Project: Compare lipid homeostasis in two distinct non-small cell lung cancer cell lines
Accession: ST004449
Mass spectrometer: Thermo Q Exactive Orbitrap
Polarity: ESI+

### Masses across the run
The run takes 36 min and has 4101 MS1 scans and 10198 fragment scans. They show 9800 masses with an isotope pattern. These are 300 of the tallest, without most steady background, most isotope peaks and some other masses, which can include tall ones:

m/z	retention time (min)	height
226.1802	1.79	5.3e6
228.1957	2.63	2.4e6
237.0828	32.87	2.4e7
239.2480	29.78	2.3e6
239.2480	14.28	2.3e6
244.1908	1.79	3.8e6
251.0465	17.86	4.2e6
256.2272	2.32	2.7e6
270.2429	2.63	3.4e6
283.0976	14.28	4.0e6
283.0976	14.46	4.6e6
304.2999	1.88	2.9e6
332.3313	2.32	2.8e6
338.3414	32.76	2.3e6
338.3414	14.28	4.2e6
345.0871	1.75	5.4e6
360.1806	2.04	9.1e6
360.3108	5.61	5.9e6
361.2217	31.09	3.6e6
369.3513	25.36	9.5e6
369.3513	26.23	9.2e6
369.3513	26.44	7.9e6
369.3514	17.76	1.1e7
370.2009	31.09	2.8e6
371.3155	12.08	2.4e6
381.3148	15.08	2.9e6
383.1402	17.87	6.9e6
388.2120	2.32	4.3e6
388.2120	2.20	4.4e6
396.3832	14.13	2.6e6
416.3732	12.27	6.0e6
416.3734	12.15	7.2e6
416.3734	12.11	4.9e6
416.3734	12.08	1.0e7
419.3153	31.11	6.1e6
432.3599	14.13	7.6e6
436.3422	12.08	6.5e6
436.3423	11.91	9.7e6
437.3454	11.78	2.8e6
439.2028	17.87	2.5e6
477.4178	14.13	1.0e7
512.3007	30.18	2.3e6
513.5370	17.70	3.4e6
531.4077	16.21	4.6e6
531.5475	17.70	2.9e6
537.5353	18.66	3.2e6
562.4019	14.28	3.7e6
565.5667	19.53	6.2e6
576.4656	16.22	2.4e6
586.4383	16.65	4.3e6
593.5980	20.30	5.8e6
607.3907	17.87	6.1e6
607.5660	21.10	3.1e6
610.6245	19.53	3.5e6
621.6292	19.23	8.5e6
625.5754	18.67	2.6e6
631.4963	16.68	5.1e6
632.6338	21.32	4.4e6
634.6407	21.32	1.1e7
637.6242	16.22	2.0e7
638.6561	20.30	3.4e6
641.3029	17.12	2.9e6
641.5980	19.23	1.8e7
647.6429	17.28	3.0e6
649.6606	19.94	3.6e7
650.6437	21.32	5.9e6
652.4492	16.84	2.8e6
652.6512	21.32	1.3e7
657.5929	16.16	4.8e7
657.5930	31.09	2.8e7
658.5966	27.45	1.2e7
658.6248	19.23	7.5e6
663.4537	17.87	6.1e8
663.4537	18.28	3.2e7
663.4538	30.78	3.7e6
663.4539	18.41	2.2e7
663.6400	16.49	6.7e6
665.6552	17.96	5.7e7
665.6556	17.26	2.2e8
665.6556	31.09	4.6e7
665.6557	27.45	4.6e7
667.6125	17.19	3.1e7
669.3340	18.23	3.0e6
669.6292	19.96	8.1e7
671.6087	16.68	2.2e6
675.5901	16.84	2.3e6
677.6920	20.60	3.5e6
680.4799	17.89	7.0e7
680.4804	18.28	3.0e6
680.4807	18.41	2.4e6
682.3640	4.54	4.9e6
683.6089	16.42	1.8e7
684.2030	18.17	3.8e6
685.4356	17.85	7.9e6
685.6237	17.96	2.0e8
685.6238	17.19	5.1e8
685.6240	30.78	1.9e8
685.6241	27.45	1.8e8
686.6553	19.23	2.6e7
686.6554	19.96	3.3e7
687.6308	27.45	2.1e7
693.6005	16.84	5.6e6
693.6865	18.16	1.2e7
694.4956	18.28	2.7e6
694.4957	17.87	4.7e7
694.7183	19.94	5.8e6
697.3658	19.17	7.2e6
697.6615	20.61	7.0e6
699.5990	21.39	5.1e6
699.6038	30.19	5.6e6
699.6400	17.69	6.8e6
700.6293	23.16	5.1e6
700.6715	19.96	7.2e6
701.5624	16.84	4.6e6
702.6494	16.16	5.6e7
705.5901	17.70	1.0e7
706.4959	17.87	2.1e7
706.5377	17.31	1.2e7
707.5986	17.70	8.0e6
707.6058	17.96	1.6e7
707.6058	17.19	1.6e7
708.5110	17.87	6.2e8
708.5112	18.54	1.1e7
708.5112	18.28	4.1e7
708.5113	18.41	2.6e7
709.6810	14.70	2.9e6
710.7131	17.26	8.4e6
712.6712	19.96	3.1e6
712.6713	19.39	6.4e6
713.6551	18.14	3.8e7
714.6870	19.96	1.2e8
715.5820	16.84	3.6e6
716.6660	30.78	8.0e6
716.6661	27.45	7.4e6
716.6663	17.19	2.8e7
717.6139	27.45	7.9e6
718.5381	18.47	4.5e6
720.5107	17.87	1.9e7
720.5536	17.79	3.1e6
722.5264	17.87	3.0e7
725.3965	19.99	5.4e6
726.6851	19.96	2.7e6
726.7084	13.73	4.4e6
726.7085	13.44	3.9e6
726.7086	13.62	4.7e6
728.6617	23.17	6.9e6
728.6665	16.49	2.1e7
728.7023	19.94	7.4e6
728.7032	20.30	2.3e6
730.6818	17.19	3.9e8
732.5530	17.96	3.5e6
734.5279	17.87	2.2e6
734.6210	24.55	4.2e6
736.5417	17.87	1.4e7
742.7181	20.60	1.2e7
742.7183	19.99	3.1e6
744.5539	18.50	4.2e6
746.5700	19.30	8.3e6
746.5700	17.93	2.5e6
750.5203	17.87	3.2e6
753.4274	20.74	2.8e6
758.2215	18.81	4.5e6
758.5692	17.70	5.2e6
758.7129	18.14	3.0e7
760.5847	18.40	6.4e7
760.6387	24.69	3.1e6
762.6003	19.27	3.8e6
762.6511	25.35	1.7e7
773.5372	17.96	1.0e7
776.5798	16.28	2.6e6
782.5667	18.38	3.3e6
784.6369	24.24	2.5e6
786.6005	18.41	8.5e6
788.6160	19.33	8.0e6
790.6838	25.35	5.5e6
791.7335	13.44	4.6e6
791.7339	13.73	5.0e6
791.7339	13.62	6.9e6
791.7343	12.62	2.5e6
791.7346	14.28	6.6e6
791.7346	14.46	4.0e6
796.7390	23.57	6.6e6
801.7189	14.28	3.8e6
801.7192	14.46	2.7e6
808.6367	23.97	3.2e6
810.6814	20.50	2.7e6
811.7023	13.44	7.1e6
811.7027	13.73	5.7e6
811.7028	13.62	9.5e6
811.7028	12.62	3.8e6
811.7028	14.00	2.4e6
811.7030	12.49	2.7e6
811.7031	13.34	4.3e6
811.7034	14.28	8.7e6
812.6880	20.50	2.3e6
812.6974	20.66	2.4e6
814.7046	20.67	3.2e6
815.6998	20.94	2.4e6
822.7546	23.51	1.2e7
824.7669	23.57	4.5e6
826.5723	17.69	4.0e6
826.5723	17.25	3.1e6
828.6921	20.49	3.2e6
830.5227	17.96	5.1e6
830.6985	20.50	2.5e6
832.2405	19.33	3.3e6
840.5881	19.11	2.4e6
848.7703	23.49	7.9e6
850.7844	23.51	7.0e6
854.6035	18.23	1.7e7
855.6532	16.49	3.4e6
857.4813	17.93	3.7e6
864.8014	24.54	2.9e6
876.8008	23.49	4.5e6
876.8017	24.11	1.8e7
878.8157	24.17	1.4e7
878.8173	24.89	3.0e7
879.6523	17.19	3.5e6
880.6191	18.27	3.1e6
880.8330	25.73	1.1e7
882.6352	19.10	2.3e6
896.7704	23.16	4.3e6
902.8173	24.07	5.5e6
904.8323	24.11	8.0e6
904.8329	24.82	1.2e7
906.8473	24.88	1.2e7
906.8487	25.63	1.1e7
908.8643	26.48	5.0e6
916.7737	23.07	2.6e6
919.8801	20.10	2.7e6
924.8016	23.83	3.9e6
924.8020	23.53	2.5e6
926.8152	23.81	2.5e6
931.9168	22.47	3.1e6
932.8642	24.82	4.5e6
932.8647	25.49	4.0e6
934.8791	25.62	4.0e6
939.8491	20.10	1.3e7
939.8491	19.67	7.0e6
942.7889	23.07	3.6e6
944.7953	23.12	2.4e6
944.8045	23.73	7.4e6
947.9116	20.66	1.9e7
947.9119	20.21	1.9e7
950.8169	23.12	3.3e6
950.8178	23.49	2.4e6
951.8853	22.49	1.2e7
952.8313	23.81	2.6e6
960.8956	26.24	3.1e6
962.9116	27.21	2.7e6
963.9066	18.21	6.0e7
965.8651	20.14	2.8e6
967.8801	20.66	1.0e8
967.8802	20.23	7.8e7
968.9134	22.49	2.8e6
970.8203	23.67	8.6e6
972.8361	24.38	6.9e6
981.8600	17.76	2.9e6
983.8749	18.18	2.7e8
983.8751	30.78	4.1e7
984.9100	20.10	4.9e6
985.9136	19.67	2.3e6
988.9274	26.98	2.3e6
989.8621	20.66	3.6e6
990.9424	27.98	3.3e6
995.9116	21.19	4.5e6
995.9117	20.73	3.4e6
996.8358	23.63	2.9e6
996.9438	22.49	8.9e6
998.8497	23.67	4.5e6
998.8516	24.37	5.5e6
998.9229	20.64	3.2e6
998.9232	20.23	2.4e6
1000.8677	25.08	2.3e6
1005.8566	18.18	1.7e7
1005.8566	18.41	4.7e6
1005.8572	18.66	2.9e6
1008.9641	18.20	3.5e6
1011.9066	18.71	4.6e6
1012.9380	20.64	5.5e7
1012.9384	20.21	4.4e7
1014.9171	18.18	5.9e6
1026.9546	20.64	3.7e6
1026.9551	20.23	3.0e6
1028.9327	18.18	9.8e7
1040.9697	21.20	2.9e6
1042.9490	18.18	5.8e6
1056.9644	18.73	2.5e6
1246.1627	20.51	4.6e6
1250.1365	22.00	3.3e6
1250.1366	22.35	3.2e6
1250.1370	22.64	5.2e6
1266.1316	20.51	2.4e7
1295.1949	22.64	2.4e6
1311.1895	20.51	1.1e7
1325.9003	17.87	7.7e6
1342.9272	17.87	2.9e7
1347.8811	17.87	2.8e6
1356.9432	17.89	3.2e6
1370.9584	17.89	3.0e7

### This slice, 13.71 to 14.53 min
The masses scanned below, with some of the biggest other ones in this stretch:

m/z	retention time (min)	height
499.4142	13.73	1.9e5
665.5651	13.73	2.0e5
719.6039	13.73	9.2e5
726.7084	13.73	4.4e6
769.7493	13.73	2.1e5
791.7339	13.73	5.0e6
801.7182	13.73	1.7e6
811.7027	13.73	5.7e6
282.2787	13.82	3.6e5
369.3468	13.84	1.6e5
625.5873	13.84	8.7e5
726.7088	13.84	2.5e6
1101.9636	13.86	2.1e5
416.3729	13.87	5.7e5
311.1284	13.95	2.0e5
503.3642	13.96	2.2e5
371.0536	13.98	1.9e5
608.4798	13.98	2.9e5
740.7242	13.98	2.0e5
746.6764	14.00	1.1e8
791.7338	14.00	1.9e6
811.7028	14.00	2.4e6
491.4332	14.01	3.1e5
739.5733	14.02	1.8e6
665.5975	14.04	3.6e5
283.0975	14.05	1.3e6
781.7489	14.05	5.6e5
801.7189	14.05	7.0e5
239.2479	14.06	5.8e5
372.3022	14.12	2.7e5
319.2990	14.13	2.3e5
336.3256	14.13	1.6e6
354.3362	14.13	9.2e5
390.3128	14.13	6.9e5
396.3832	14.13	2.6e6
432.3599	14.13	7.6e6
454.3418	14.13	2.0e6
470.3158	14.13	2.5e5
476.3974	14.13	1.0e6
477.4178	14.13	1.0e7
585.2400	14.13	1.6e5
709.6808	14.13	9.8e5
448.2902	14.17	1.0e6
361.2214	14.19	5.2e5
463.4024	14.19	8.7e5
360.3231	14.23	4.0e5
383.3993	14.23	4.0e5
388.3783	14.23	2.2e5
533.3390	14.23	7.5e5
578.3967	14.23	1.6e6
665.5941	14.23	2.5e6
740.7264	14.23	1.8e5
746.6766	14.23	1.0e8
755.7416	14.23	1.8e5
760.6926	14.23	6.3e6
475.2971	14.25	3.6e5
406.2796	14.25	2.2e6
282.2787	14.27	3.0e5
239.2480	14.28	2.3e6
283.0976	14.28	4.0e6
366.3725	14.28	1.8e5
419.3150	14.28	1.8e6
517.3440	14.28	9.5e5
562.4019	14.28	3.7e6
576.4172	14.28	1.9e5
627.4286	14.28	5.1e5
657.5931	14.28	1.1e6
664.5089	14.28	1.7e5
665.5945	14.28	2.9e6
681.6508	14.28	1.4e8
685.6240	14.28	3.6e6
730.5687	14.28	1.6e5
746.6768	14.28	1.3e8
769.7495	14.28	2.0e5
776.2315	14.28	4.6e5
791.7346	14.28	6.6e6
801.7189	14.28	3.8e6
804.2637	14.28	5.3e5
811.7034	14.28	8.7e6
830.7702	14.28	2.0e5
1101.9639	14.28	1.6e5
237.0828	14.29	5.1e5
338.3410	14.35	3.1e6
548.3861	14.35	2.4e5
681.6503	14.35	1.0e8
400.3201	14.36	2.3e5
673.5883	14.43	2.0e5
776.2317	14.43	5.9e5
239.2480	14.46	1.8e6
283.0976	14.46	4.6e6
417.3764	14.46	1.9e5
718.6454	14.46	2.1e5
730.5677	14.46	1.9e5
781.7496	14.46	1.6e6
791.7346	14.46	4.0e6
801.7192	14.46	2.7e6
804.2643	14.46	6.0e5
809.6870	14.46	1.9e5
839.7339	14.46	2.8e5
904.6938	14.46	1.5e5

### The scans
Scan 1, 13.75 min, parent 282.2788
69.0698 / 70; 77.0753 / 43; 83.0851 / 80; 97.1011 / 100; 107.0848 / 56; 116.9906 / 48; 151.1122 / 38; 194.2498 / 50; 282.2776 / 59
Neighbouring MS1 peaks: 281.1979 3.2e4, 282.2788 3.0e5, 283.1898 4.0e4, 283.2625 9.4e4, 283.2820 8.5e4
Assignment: The ion is C18H36NO+.
Peak formulas, by exact mass:
  69.0698: C5H9+
  83.0851: C6H11+
  97.1011: C7H13+
  107.0848: C8H11+
  151.1122: C10H15O+
  282.2776: C18H36NO+ (precursor)

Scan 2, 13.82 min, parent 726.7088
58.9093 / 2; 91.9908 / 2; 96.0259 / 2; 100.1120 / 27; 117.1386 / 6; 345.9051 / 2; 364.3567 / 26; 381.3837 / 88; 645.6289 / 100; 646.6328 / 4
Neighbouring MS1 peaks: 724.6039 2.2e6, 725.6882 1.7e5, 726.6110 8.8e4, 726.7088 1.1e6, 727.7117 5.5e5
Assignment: Low-mass fragments fit 117.1386 C6H17N2+, 100.1120 C6H14N+. Tentative formulas, best first: C44H92N3O4+ 0.43. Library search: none.

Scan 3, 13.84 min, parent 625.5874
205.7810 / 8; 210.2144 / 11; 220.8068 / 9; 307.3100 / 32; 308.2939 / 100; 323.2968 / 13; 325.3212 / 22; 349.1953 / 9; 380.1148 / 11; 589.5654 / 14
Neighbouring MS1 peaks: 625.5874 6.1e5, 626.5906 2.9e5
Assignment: [M+H]+ of C38H76N2O4; a weak lead is CCCCCCC(O)CCCCCCCCCCC(=O)NCCNC(=O)CCCCCCCCCCC(O)CCCCCC or something close to it.
Peak formulas, by exact mass:
  307.3100: C20H39N2+
  308.2939: C20H38NO+
  325.3212: C20H41N2O+
  589.5654: C38H73N2O2+

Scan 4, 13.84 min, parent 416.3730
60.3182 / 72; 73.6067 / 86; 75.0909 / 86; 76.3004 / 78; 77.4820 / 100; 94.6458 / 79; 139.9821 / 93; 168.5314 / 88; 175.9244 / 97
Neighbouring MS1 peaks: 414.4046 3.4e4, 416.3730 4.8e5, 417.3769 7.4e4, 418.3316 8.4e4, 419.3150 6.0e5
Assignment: Ion formula probably C24H50NO4+. This scan alone may not settle the call. Some main peaks are unassigned, so the spectrum may be mixed.

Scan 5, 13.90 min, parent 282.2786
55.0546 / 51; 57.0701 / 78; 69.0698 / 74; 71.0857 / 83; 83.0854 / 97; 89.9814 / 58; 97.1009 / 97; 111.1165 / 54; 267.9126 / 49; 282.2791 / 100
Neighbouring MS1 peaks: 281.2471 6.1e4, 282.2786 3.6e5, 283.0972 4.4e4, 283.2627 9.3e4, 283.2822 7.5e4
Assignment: The ion is C18H36NO+.
Peak formulas, by exact mass:
  55.0546: C4H7+
  57.0701: C4H9+
  69.0698: C5H9+
  71.0857: C5H11+
  83.0854: C6H11+
  97.1009: C7H13+
  111.1165: C8H15+
  282.2791: C18H36NO+ (precursor)

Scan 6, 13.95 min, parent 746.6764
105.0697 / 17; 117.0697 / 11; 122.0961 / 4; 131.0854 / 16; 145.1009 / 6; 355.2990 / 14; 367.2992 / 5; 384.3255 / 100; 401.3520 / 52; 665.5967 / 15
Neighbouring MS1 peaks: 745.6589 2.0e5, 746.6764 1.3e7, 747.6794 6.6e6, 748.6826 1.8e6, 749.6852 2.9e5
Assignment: Low-mass fragments fit 145.1009 C11H13+, 131.0854 C10H11+, 117.0697 C9H9+, 105.0697 C8H9+. Tentative formulas, best first: C46H88N3O4+ 0.43. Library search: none.

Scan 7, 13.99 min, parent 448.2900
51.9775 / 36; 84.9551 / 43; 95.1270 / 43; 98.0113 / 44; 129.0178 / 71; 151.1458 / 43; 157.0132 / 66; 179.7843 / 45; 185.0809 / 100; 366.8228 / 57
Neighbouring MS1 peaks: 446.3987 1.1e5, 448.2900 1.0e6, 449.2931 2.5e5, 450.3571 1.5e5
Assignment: Ion formula probably C22H42NO8+. Some main peaks are unassigned, so the spectrum may be mixed.

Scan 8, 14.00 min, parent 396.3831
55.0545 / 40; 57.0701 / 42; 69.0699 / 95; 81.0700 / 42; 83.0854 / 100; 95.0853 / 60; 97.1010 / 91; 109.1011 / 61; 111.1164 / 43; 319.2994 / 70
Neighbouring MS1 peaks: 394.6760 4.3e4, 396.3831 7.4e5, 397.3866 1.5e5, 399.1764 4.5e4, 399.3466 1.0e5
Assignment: The ion is C25H50NO2+.
Peak formulas, by exact mass:
  55.0545: C4H7+
  57.0701: C4H9+
  69.0699: C5H9+
  81.0700: C6H9+
  83.0854: C6H11+
  95.0853: C7H11+
  97.1010: C7H13+
  109.1011: C8H13+
  111.1164: C8H15+
  319.2994: C22H39O+

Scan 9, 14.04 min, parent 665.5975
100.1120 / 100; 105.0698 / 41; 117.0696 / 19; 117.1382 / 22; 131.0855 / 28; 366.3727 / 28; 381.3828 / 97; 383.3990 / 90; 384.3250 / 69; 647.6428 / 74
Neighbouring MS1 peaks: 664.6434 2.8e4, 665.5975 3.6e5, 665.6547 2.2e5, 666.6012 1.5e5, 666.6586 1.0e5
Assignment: Low-mass fragments fit 131.0855 C10H11+, 117.1382 C6H17N2+, 117.0696 C9H9+, 105.0698 C8H9+, 100.1120 C6H14N+. Tentative formulas, best first: C44H77N2O2+ 0.47. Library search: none.

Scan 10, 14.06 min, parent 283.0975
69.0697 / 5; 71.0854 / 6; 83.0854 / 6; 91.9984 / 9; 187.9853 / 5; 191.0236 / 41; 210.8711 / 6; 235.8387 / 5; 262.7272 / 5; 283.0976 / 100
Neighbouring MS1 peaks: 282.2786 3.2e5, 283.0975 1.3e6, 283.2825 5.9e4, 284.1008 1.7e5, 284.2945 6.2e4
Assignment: Low-mass fragments fit 83.0854 C6H11+, 71.0854 C5H11+, 69.0697 C5H9+. Formula: undetermined. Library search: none.

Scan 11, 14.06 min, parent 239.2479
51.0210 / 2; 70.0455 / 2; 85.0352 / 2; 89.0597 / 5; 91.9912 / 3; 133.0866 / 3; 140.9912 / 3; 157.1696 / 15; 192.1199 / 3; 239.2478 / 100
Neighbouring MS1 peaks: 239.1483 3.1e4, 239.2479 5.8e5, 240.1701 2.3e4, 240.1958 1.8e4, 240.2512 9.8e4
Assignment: Low-mass fragments fit 157.1696 C9H21N2+. Formula: undetermined. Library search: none.

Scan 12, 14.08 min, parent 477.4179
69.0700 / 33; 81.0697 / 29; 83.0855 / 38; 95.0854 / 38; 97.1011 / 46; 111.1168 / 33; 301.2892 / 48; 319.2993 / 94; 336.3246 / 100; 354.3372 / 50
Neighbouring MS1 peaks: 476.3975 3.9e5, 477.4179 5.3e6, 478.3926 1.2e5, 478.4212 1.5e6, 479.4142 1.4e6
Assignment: Low-mass fragments fit 111.1168 C8H15+, 97.1011 C7H13+, 95.0854 C7H11+, 83.0855 C6H11+, 81.0697 C6H9+, 69.0700 C5H9+. Formula: undetermined. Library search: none.

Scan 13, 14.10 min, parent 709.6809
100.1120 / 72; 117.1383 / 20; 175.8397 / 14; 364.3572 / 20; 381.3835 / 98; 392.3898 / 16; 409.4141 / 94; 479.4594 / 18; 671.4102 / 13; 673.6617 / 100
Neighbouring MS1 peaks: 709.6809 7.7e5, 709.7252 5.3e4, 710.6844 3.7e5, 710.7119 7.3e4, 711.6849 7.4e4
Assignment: The ion is C44H89N2O4+. Likely class: Fatty Acyls.
Peak formulas, by exact mass:
  100.1120: C6H14N+
  117.1383: C6H17N2+
  364.3572: C24H46NO+
  381.3835: C24H49N2O+
  392.3898: C26H50NO+
  409.4141: C26H53N2O+
  673.6617: C44H85N2O2+

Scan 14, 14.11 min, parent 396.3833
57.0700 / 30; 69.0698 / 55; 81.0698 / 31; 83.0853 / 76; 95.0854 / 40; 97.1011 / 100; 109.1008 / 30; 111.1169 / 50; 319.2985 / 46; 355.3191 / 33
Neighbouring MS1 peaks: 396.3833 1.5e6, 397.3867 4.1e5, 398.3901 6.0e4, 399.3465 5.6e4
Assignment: The ion is C25H50NO2+.
Peak formulas, by exact mass:
  57.0700: C4H9+
  69.0698: C5H9+
  81.0698: C6H9+
  83.0853: C6H11+
  95.0854: C7H11+
  97.1011: C7H13+
  109.1008: C8H13+
  111.1169: C8H15+
  319.2985: C22H39O+

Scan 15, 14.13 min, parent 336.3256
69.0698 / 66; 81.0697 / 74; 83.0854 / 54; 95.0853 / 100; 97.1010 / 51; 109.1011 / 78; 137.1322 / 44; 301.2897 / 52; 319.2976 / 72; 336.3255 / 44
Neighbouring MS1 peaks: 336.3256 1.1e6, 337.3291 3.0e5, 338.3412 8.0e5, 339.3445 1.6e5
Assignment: The ion is C22H42NO+.
Peak formulas, by exact mass:
  69.0698: C5H9+
  81.0697: C6H9+
  83.0854: C6H11+
  95.0853: C7H11+
  97.1010: C7H13+
  109.1011: C8H13+
  137.1322: C10H17+
  301.2897: C22H37+
  336.3255: C22H42NO+ (precursor)

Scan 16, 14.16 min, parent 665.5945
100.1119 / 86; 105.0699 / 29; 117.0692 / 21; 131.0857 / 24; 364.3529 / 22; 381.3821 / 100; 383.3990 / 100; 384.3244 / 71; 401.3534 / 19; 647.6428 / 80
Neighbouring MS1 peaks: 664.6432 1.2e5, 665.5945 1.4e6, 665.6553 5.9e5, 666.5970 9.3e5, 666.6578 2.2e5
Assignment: Low-mass fragments fit 131.0857 C10H11+, 117.0692 C9H9+, 105.0699 C8H9+, 100.1119 C6H14N+. Tentative formulas, best first: C44H77N2O2+ 0.23. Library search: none.

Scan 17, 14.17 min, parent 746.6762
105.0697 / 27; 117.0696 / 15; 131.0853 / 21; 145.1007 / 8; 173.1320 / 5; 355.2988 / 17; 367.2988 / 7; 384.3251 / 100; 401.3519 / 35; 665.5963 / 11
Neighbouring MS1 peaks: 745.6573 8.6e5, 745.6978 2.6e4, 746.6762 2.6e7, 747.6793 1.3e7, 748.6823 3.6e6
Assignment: Low-mass fragments fit 145.1007 C11H13+, 131.0853 C10H11+, 117.0696 C9H9+, 105.0697 C8H9+. Tentative formulas, best first: C46H88N3O4+ 0.44. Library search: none.

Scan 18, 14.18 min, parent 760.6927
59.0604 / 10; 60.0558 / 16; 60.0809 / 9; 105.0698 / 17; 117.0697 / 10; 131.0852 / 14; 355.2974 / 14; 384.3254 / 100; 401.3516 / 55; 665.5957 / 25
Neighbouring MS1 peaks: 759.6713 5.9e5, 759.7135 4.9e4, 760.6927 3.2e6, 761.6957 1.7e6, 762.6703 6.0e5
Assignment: Low-mass fragments fit 131.0852 C10H11+, 117.0697 C9H9+, 105.0698 C8H9+, 60.0809 C3H10N+, 59.0604 C2H7N2+. Formula: undetermined. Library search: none.

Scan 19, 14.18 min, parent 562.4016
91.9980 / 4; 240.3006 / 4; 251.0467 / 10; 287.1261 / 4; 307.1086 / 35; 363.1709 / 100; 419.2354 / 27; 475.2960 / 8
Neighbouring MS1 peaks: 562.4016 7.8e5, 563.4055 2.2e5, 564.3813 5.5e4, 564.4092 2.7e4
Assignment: Formula C33H56NO4P ([M+H]+), rings plus double bonds: 7. No structure assigned.
Peak formulas, by exact mass:
  251.0467: C12H12O4P+
  307.1086: C16H20O4P+
  363.1709: C20H28O4P+
  419.2354: C24H36O4P+
  475.2960: C28H44O4P+

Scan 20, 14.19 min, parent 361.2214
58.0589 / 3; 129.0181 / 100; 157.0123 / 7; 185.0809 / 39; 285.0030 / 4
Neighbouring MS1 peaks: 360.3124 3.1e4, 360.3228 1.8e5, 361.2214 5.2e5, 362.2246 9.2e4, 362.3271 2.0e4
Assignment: [M+H]+ of C18H32O7: Tributyl citrate, CCCCOC(=O)CC(O)(CC(=O)OCCCC)C(=O)OCCCC, or an isomer much like it. Likely class: Carboxylic acids and derivatives.
Peak formulas, by exact mass:
  129.0181: C5H5O4+
  157.0123: C6H5O5+
  185.0809: C9H13O4+
Ranked candidates for C18H32O7 [M+H]+:
  Tributyl citrate, CCCCOC(=O)CC(O)(CC(=O)OCCCC)C(=O)OCCCC: 0.41
  tris(2-methylpropyl) 2-hydroxypropane-1,2,3-tricarboxylate, CC(C)COC(=O)CC(O)(CC(=O)OCC(C)C)C(=O)OCC(C)C: 0.05
  something else: 0.54

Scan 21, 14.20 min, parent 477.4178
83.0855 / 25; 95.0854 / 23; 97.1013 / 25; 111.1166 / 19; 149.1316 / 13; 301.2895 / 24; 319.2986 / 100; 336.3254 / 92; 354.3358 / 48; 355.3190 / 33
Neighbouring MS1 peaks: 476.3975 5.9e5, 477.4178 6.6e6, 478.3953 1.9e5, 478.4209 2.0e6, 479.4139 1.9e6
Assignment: Low-mass fragments fit 111.1166 C8H15+, 97.1013 C7H13+, 95.0854 C7H11+, 83.0855 C6H11+. Formula: undetermined. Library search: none.

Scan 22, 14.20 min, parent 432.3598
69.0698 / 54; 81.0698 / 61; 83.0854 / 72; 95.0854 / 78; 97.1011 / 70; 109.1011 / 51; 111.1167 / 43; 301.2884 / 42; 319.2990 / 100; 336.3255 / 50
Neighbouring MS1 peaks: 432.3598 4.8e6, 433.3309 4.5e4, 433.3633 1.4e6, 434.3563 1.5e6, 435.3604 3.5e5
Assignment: Low-mass fragments fit 111.1167 C8H15+, 109.1011 C8H13+, 97.1011 C7H13+, 95.0854 C7H11+, 83.0854 C6H11+, 81.0698 C6H9+, 69.0698 C5H9+. Tentative formulas, best first: C25H51ClNO2+ 0.10. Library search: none.

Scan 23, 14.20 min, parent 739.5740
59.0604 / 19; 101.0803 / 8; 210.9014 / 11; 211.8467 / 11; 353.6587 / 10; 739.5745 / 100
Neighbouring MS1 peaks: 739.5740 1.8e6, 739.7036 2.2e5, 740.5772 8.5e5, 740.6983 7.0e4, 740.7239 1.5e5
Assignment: Ion formula probably C42H80N2O6P+. This scan alone may not settle the call.

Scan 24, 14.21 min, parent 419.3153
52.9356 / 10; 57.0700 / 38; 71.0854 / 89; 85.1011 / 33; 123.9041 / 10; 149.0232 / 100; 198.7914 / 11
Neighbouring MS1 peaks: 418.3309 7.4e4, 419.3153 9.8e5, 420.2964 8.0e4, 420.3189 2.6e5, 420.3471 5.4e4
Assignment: Tentative formulas, best first: C26H43O4+ 0.89. The first would be C26H42O4 as [M+H]+. Assuming C26H43O4+: assigned product ions: 149.0232 C8H5O3+, 85.1011 C6H13+, 71.0854 C5H11+, 57.0700 C4H9+. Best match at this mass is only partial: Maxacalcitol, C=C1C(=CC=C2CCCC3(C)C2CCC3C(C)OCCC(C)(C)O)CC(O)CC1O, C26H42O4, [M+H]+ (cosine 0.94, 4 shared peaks).

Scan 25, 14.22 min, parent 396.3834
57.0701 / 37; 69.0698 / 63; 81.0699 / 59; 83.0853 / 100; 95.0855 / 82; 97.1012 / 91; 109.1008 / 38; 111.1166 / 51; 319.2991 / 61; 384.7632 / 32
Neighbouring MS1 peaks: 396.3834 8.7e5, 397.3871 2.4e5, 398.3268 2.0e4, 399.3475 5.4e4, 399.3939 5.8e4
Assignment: The ion is C25H50NO2+.
Peak formulas, by exact mass:
  57.0701: C4H9+
  69.0698: C5H9+
  81.0699: C6H9+
  83.0853: C6H11+
  95.0855: C7H11+
  97.1012: C7H13+
  109.1008: C8H13+
  111.1166: C8H15+
  319.2991: C22H39O+

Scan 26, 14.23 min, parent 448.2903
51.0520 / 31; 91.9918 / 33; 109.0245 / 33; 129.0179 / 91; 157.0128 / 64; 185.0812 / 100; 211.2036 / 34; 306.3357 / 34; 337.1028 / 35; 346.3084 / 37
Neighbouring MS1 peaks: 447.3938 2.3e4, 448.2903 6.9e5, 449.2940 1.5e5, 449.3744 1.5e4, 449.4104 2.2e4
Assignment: Ion formula probably C22H42NO8+. This scan alone may not settle the call.
Peak formulas, by exact mass:
  129.0179: C5H5O4+
  157.0128: C6H5O5+
  185.0812: C9H13O4+

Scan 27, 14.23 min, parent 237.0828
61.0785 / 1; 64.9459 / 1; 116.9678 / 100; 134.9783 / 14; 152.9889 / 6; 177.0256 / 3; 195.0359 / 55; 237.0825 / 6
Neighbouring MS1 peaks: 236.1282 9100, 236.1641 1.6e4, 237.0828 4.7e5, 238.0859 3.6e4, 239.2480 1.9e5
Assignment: Likely inorganic or metal-containing ion.

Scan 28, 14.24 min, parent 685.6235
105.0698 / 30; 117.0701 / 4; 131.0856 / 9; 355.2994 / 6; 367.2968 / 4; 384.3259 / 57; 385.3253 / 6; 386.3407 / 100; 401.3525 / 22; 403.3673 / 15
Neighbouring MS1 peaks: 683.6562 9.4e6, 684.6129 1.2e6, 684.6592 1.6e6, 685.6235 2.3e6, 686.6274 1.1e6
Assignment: Ion formula probably C44H81N2O3+.
Peak formulas, by exact mass:
  105.0698: C8H9+
  117.0701: C9H9+
  131.0856: C10H11+
  355.2994: C25H39O+
  384.3259: C26H42NO+
  386.3407: C26H44NO+
  401.3525: C26H45N2O+
  403.3673: C26H47N2O+
Ranked candidates for C44H80N2O3 [M+H]+:
  CCCCCCCCCCCCCCCCCC(=O)NCc1cccc(CNC(=O)CCCCCCCCCCC(O)CCCCCC)c1: 0.15
  CCCCCCCCCCCCCCCCCC(=O)NCc1ccc(CNC(=O)CCCCCCCCCCC(O)CCCCCC)cc1 (in silico): 0.04
  something else: 0.81

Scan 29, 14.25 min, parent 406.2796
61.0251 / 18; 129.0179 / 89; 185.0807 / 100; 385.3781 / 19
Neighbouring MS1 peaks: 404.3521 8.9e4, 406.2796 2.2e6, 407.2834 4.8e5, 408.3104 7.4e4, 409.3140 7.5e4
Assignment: Ion C20H40NO7+, likely [M+NH4]+ of C20H36O7; structure open. This scan alone may not settle the call.
Peak formulas, by exact mass:
  129.0179: C5H5O4+
  185.0807: C9H13O4+
Ranked candidates for C20H36O7 [M+NH4]+:
  CCCCCCOC(=O)C(O)(CC(=O)OCCCC)CC(=O)OCCCC: 0.25
  CCCCCCOC(=O)CC(O)(CC(=O)OCCCC)C(=O)OCCCC (in silico): 0.13
  tributyl 2-ethoxypropane-1,2,3-tricarboxylate, CCCCOC(=O)CC(CC(=O)OCCCC)(OCC)C(=O)OCCCC: 0.03
  something else: 0.59

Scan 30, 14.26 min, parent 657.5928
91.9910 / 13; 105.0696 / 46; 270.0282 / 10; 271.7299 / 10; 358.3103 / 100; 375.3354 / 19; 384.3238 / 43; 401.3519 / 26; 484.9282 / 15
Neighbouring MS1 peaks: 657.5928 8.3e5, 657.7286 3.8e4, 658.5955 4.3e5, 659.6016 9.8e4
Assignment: Ion formula probably C42H77N2O3+.
Peak formulas, by exact mass:
  105.0696: C8H9+
  358.3103: C24H40NO+
  375.3354: C24H43N2O+
  401.3519: C26H45N2O+

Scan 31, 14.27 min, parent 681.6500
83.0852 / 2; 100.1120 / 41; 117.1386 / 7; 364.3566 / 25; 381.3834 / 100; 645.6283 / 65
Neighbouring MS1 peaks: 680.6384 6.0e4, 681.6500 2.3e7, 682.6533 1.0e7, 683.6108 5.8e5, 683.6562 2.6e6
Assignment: [M+H]+ of C42H84N2O4; a weak lead is CCCCCCC(O)CCCCCCCCCCC(=O)NCCCCCCNC(=O)CCCCCCCCCCC(O)CCCCCC or something close to it.
Peak formulas, by exact mass:
  100.1120: C6H14N+
  117.1386: C6H17N2+
  364.3566: C24H46NO+
  381.3834: C24H49N2O+
  645.6283: C42H81N2O2+

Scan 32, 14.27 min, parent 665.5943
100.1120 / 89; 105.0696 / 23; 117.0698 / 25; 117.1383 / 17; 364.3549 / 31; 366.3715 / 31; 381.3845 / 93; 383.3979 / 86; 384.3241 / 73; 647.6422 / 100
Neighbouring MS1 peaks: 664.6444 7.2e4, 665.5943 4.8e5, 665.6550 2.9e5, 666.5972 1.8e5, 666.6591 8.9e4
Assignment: Low-mass fragments fit 117.1383 C6H17N2+, 117.0698 C9H9+, 105.0696 C8H9+, 100.1120 C6H14N+. Formula: undetermined. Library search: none.

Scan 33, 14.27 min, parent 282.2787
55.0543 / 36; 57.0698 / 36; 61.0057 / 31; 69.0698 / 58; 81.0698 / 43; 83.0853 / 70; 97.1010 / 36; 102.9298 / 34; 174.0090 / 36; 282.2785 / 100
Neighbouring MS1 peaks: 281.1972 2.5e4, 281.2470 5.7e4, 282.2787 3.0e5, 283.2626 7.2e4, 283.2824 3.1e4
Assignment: The ion is C18H36NO+.
Peak formulas, by exact mass:
  55.0543: C4H7+
  57.0698: C4H9+
  69.0698: C5H9+
  81.0698: C6H9+
  83.0853: C6H11+
  97.1010: C7H13+
  282.2785: C18H36NO+ (precursor)

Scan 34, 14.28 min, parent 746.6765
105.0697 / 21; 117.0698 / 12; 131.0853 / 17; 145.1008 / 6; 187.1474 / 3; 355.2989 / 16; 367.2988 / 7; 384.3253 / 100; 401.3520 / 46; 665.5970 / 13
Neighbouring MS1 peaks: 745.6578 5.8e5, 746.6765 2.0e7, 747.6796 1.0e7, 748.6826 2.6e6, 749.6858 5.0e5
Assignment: Low-mass fragments fit 145.1008 C11H13+, 131.0853 C10H11+, 117.0698 C9H9+, 105.0697 C8H9+. Tentative formulas, best first: C46H88N3O4+ 0.42. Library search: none.

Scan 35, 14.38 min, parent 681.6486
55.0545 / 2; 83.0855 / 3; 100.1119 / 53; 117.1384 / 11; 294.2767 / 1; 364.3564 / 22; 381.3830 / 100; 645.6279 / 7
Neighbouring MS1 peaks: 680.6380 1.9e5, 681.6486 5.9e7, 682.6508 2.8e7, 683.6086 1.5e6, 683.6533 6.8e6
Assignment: The ion is C42H85N2O4+. Likely class: Fatty Acyls.
Peak formulas, by exact mass:
  100.1119: C6H14N+
  117.1384: C6H17N2+
  364.3564: C24H46NO+
  381.3830: C24H49N2O+
  645.6279: C42H81N2O2+

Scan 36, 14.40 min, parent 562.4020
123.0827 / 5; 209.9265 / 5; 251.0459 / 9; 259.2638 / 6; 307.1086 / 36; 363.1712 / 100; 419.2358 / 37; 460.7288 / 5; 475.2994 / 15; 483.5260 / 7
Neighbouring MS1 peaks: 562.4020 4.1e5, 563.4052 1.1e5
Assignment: Tentative formulas, best first: C33H57NO4P+ 0.30. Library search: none.

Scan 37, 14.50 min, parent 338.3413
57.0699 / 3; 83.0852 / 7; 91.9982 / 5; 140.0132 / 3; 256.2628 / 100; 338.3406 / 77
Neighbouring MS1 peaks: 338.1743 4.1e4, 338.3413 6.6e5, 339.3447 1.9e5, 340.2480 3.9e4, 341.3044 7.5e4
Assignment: [M+H]+ of C22H43NO; a weak lead is N-cyclohexylhexadecanamide, CCCCCCCCCCCCCCCC(=O)NC1CCCCC1 or something close to it.
Peak formulas, by exact mass:
  83.0852: C6H11+
  256.2628: C16H34NO+
  338.3406: C22H44NO+ (precursor)

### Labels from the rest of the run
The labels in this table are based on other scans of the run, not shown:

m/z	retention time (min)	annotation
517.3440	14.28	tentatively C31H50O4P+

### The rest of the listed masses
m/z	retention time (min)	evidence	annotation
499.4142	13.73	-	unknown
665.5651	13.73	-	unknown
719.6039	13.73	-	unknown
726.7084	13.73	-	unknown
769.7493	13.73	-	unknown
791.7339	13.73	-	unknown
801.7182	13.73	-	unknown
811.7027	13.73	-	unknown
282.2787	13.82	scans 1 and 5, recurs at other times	C18H36NO+ (perhaps background, or a peak's tail)
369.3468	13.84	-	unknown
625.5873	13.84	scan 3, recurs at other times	tentatively CCCCCCC(O)CCCCCCCCCCC(=O)NCCNC(=O)CCCCCCCCCCC(O)CCCCCC or an isomer, C38H76N2O4 [M+H]+, usually a lab contaminant (perhaps background, or a peak's tail)
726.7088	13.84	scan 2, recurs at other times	unknown (perhaps background, or a peak's tail)
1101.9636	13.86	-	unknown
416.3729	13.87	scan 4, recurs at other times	tentatively C24H50NO4+ (the spectrum may be mixed) (perhaps background, or a peak's tail)
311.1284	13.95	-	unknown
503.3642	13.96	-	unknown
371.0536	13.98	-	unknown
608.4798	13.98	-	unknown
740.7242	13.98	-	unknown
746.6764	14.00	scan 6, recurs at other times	unknown (perhaps background, or a peak's tail)
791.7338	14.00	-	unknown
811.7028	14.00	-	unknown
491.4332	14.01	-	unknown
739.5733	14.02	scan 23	tentatively C42H80N2O6P+
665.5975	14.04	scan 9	unknown
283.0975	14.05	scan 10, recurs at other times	unknown (perhaps background, or a peak's tail)
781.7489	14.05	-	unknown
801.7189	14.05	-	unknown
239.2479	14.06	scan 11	unknown
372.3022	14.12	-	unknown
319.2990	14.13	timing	probably an in-source fragment of the molecule that gives 396.3832 (C25H50NO2+)
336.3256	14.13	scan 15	C22H42NO+
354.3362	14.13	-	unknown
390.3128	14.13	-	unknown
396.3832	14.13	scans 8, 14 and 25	C25H50NO2+
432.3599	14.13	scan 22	unknown
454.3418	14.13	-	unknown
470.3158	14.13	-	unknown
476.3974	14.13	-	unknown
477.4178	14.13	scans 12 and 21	unknown
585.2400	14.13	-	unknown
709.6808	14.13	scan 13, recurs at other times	C44H89N2O4+ (perhaps background, or a peak's tail)
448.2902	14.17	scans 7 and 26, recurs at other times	tentatively C22H42NO8+ (the spectrum may be mixed) (perhaps background, or a peak's tail)
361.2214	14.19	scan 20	Tributyl citrate or an isomer, C18H32O7 [M+H]+, usually a lab contaminant
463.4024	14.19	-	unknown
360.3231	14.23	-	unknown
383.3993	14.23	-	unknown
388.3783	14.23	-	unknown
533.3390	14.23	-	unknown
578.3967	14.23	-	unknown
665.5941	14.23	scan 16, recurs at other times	unknown (perhaps background, or a peak's tail)
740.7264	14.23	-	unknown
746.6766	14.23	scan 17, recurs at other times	unknown (perhaps background, or a peak's tail)
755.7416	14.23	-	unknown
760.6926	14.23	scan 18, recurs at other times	unknown (perhaps background, or a peak's tail)
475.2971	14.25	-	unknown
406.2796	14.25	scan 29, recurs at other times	probably C20H36O7 [M+NH4]+ (perhaps background, or a peak's tail)
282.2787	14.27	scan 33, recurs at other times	C18H36NO+ (perhaps background, or a peak's tail)
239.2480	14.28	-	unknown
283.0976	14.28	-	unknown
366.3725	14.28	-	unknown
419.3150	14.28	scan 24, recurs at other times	unknown (perhaps background, or a peak's tail)
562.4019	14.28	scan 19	probably C33H56NO4P [M+H]+
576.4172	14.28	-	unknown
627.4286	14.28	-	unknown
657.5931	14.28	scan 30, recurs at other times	tentatively C42H77N2O3+ (perhaps background, or a peak's tail)
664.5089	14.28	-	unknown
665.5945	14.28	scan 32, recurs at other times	unknown (perhaps background, or a peak's tail)
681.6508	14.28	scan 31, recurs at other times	tentatively CCCCCCC(O)CCCCCCCCCCC(=O)NCCCCCCNC(=O)CCCCCCCCCCC(O)CCCCCC or an isomer, C42H84N2O4 [M+H]+, usually a lab contaminant (perhaps background, or a peak's tail)
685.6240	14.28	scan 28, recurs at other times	tentatively C44H81N2O3+ (perhaps background, or a peak's tail)
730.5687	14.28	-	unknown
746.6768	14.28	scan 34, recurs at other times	unknown (perhaps background, or a peak's tail)
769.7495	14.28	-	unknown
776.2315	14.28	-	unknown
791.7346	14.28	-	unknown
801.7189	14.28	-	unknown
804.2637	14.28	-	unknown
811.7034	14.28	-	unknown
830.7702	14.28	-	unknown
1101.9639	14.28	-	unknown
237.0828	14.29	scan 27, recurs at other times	probably an inorganic or metal-containing ion (perhaps background, or a peak's tail)
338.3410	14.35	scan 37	tentatively N-cyclohexylhexadecanamide or an isomer, C22H43NO [M+H]+, usually a lab contaminant
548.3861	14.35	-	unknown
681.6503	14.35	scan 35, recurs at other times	C42H85N2O4+ (perhaps background, or a peak's tail)
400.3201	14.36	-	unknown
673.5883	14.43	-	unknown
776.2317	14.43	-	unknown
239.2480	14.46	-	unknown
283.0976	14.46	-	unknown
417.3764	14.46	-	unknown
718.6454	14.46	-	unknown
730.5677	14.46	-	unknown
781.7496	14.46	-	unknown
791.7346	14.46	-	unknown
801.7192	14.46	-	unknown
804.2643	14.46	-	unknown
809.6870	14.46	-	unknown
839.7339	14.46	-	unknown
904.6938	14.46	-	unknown